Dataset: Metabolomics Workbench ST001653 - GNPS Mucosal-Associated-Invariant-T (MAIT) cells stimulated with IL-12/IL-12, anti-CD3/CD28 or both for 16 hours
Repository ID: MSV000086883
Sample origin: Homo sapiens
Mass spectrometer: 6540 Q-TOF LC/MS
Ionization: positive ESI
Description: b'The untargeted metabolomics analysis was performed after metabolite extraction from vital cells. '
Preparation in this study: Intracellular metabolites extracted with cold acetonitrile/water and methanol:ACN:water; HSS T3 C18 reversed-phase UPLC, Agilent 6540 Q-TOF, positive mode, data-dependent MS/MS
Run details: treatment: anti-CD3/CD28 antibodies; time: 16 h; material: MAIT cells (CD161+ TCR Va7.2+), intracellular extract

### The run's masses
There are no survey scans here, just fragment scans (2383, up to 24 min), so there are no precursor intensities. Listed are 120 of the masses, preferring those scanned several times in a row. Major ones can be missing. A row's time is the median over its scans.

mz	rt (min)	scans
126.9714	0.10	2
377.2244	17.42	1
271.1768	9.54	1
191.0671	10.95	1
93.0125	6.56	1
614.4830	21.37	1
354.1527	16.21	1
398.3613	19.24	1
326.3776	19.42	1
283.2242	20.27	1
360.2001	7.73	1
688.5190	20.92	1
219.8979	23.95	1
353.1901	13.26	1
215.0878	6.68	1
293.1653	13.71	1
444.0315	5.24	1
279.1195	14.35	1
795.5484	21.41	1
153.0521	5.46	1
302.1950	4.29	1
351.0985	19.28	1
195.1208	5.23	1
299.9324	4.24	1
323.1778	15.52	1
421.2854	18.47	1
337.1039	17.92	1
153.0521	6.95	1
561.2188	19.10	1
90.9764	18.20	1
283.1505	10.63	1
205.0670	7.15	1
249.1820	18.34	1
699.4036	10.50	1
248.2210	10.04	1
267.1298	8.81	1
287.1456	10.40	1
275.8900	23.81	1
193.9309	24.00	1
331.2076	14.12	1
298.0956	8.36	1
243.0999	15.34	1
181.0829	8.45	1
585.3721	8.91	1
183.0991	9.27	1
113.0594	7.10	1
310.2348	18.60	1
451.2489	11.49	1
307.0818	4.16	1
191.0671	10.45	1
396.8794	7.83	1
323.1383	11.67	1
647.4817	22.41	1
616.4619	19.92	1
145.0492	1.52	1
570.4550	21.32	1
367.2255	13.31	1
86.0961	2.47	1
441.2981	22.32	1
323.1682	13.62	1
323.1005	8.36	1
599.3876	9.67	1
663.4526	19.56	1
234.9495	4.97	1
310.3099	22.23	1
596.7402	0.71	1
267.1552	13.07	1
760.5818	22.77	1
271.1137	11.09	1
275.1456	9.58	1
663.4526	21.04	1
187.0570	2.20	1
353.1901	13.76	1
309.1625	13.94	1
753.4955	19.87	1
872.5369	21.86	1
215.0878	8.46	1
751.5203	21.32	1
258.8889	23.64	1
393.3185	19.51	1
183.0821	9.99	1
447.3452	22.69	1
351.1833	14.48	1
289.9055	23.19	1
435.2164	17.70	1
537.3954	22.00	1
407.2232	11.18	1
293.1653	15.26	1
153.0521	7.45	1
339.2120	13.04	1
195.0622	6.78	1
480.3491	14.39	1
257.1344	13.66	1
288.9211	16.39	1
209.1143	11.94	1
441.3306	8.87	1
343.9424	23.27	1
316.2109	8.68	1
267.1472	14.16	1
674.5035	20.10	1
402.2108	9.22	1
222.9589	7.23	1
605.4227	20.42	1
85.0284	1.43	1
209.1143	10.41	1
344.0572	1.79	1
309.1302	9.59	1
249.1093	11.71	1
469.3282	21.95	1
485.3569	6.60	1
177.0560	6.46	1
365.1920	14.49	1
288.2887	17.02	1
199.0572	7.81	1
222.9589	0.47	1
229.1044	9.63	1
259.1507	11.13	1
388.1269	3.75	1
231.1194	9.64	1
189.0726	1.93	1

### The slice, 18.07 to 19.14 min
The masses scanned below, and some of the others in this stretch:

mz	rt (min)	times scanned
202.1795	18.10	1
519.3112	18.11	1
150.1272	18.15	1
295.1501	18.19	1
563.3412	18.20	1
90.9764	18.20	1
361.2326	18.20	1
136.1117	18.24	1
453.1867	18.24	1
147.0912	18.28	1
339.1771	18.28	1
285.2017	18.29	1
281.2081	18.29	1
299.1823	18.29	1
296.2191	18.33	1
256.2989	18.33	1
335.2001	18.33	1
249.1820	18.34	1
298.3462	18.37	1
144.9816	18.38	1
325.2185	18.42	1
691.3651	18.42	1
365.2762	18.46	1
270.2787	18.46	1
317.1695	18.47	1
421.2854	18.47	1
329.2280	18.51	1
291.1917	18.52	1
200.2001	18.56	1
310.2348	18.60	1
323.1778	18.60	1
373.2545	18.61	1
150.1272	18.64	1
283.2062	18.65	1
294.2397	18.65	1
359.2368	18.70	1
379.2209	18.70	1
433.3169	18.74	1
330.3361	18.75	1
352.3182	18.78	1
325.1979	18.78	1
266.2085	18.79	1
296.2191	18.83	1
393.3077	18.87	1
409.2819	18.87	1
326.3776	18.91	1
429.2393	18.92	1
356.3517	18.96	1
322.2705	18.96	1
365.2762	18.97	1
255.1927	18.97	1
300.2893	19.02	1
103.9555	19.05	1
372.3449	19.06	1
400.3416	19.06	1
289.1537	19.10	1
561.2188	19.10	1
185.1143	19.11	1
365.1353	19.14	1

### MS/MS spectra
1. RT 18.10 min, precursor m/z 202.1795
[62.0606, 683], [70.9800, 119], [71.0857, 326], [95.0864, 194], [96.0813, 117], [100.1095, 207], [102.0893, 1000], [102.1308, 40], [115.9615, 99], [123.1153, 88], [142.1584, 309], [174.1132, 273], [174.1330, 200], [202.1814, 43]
The ion is C11H24NO2+. Some main peaks are unassigned, so the spectrum may be mixed.

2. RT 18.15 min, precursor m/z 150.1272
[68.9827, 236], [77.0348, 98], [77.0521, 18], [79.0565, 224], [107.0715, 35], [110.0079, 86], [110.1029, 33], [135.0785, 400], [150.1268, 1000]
Tentative composition C10H16N+.

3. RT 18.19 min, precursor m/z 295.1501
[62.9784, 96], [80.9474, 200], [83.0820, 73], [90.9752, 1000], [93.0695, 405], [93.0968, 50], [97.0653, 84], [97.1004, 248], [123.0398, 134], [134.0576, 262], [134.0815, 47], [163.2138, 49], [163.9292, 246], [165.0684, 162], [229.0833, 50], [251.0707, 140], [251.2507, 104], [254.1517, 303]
Not annotated.

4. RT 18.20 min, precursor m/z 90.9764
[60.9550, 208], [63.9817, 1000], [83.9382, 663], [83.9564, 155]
Reads as salt cluster ion. Estimated probability 0.65.

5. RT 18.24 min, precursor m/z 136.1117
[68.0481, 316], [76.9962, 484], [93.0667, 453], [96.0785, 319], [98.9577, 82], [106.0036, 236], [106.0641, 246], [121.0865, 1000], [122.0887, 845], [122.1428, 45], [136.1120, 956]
The ion is C9H14N+. Some main peaks are unassigned, so the spectrum may be mixed.

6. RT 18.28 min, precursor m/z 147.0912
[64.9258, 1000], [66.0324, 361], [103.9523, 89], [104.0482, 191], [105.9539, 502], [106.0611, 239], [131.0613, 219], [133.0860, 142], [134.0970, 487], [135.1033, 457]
No annotation.

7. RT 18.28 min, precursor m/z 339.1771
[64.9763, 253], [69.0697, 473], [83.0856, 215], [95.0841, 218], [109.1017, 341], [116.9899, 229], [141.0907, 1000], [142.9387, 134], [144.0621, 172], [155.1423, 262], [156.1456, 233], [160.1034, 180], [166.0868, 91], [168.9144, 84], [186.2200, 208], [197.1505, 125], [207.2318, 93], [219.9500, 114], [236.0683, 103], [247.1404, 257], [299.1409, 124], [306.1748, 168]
Tentative composition C16H28NaO6+. Estimated probability 0.60.
Assigned peaks: 69.0697 = C5H9+ | 83.0856 = C6H11+ | 109.1017 = C8H13+ | 141.0907 = C8H13O2+ | 155.1423 = C10H19O+ | 197.1505 = C10H22NaO2+

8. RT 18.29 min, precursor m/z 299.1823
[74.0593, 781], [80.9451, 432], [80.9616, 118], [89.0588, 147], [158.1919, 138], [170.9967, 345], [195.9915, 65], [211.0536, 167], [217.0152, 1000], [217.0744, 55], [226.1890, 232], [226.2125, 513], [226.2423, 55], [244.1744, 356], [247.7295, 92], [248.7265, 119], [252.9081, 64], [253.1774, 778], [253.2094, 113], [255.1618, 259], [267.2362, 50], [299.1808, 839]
Unknown.

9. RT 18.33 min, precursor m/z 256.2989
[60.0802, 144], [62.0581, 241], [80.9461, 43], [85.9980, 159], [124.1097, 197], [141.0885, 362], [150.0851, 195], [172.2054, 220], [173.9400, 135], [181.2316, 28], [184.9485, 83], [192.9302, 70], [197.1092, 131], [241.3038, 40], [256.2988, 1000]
Not annotated.

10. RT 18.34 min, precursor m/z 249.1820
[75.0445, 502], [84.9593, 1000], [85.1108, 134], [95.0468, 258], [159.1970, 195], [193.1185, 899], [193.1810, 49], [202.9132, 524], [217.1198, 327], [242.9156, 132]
Precursor loses C4H8 to 193.1185.

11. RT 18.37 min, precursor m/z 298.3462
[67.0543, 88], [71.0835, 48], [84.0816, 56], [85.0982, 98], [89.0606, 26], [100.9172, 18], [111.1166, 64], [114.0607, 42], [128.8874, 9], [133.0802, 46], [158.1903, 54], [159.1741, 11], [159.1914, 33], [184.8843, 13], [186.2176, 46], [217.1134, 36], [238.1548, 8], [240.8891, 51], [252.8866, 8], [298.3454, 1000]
Tentative composition C20H44N+.

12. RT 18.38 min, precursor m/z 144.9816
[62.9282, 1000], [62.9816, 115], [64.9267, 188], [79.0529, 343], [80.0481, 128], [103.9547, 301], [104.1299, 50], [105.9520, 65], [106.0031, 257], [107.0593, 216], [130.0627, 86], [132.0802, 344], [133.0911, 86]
Reads as inorganic or metal-containing ion. This scan alone may not settle the call. Estimated probability 0.76.

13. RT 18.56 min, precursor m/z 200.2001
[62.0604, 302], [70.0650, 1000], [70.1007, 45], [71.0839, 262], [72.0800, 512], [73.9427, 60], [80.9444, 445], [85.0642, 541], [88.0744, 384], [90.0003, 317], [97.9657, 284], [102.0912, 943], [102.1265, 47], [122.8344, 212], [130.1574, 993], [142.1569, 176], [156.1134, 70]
Likely formula C12H25NO ([M+H]+, ion C12H26NO+). Estimated probability 0.94.
Assigned peaks: 62.0604 = C2H8NO+ | 70.0650 = C4H8N+ | 72.0800 = C4H10N+ | 85.0642 = C5H9O+ | 88.0744 = C4H10NO+ | 102.0912 = C5H12NO+ (C7H14 lost) | 102.1265 = C6H16N+ (C6H10O lost)
Candidates for C12H25NO [M+H]+, with the chance of each: Dodecanamide, CCCCCCCCCCCC(N)=O: 0.32 | not listed: 0.68

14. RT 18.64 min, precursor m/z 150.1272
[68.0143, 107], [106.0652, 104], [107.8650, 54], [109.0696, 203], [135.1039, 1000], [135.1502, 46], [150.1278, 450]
The ion is C10H16N+. Estimated probability 0.93.
Assigned peaks: 106.0652 = C7H8N+ (C3H8 lost) | 135.1039 = C9H13N+• | 150.1278 = precursor

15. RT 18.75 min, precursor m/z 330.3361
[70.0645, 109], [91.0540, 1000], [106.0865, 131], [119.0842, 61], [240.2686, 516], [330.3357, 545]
Tentative composition C20H44NO2+.

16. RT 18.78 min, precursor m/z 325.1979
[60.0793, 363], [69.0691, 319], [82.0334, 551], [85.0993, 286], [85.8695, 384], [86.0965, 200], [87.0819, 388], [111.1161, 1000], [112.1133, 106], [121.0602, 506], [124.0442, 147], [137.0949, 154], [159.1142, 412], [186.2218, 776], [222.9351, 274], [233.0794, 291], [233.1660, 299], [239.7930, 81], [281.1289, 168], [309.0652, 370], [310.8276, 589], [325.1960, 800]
No confident match or formula.

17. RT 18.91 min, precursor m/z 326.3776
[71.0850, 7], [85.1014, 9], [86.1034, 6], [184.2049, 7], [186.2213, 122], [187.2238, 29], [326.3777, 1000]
[M]+ of C22H48N: Didecyl-dimethylammonium, CCCCCCCCCC[N+](C)(C)CCCCCCCCCC, or an isomer much like it. Estimated probability 0.96.
Assigned peaks: 71.0850 = C5H11+ | 85.1014 = C6H13+ | 184.2049 = C12H26N+ | 186.2213 = C12H28N+ | 326.3777 = precursor

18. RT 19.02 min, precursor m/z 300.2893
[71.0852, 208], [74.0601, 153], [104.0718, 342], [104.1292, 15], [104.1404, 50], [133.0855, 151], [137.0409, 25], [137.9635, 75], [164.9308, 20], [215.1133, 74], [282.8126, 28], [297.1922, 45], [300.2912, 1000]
No confident match or formula.

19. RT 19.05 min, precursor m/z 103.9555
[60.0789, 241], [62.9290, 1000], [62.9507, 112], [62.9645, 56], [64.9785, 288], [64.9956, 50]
Reads as inorganic or metal-containing ion. Estimated probability 0.65.

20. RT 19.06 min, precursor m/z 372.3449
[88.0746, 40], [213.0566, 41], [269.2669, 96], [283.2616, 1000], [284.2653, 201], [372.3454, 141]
Formula candidates: C22H46NO3+, score 0.30.

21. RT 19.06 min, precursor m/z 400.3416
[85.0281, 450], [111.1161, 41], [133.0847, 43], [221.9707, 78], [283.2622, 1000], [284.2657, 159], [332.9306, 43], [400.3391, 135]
The ion is C23H46NO4+. This scan alone may not settle the call. Estimated probability 0.91.
Assigned peaks: 85.0281 = C4H5O2+ | 111.1161 = C8H15+ | 283.2622 = C18H35O2+ | 400.3391 = precursor

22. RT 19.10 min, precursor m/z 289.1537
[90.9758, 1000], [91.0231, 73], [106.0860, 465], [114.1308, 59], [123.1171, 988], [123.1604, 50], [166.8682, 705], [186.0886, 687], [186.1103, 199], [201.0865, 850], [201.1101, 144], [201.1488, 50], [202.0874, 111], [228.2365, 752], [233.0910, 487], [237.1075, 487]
Tentative composition C12H27NaO4P+. This scan alone may not settle the call. Some main peaks are unassigned, so the spectrum may be mixed.

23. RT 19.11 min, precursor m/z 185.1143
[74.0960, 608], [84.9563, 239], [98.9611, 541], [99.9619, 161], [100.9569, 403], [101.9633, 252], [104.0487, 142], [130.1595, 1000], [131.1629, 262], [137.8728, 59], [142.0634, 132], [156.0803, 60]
Not annotated.

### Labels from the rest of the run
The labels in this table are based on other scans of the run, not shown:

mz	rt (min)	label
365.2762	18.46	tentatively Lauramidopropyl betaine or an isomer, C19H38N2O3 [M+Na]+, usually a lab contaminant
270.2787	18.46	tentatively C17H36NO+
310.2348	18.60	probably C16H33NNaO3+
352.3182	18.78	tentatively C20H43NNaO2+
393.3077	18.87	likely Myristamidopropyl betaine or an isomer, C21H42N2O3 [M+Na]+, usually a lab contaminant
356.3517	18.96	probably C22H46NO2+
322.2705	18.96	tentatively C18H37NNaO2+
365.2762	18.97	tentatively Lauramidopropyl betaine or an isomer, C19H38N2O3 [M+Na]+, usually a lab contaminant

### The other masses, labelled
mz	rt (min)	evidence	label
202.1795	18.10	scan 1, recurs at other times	probably C11H24NO2+ (the spectrum may be mixed) (perhaps background, or a peak's tail)
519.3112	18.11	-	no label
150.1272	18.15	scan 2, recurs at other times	tentatively C10H16N+ (perhaps background, or a peak's tail)
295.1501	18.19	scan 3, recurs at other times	no label (perhaps background, or a peak's tail)
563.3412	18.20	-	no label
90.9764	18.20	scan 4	probably a salt cluster ion
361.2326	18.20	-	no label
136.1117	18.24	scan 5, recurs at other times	probably C9H14N+ (the spectrum may be mixed) (perhaps background, or a peak's tail)
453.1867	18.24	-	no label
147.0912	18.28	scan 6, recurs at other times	no label (perhaps background, or a peak's tail)
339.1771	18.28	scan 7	tentatively C16H28NaO6+
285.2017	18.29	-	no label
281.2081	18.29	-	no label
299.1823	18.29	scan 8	no label
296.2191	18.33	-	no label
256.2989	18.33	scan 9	no label
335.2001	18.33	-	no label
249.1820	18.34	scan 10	no label
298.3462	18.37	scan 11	tentatively C20H44N+
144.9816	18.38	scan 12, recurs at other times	probably an inorganic or metal-containing ion (perhaps background, or a peak's tail)
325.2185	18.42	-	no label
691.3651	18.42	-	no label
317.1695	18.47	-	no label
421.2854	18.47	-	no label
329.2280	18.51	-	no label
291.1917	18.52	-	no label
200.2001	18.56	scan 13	probably C12H25NO [M+H]+
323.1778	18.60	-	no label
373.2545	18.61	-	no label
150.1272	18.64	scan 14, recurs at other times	C10H16N+ (perhaps background, or a peak's tail)
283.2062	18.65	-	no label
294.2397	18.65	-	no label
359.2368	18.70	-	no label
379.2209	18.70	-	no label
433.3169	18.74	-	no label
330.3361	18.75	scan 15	tentatively C20H44NO2+
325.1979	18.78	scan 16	no label
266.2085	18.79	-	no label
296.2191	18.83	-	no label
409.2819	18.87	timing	probably [M+K]+ of the molecule that gives 393.3077 (likely Myristamidopropyl betaine or an isomer), usually a lab contaminant
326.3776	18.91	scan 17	Didecyl-dimethylammonium or an isomer, C22H48N [M]+, usually a lab contaminant
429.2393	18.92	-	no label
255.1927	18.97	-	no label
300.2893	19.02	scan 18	no label
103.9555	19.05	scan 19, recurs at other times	probably an inorganic or metal-containing ion (perhaps background, or a peak's tail)
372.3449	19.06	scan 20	no label
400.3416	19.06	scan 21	probably C23H46NO4+
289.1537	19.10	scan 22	tentatively C12H27NaO4P+ (the spectrum may be mixed)
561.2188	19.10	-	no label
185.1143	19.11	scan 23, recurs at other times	no label (perhaps background, or a peak's tail)
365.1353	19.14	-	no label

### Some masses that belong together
- At 18.87 min, 2 masses probably come from one molecule, likely Myristamidopropyl betaine or an isomer (C21H42N2O3), usually a lab contaminant: 393.3077 [M+Na]+ and 409.2819 [M+K]+.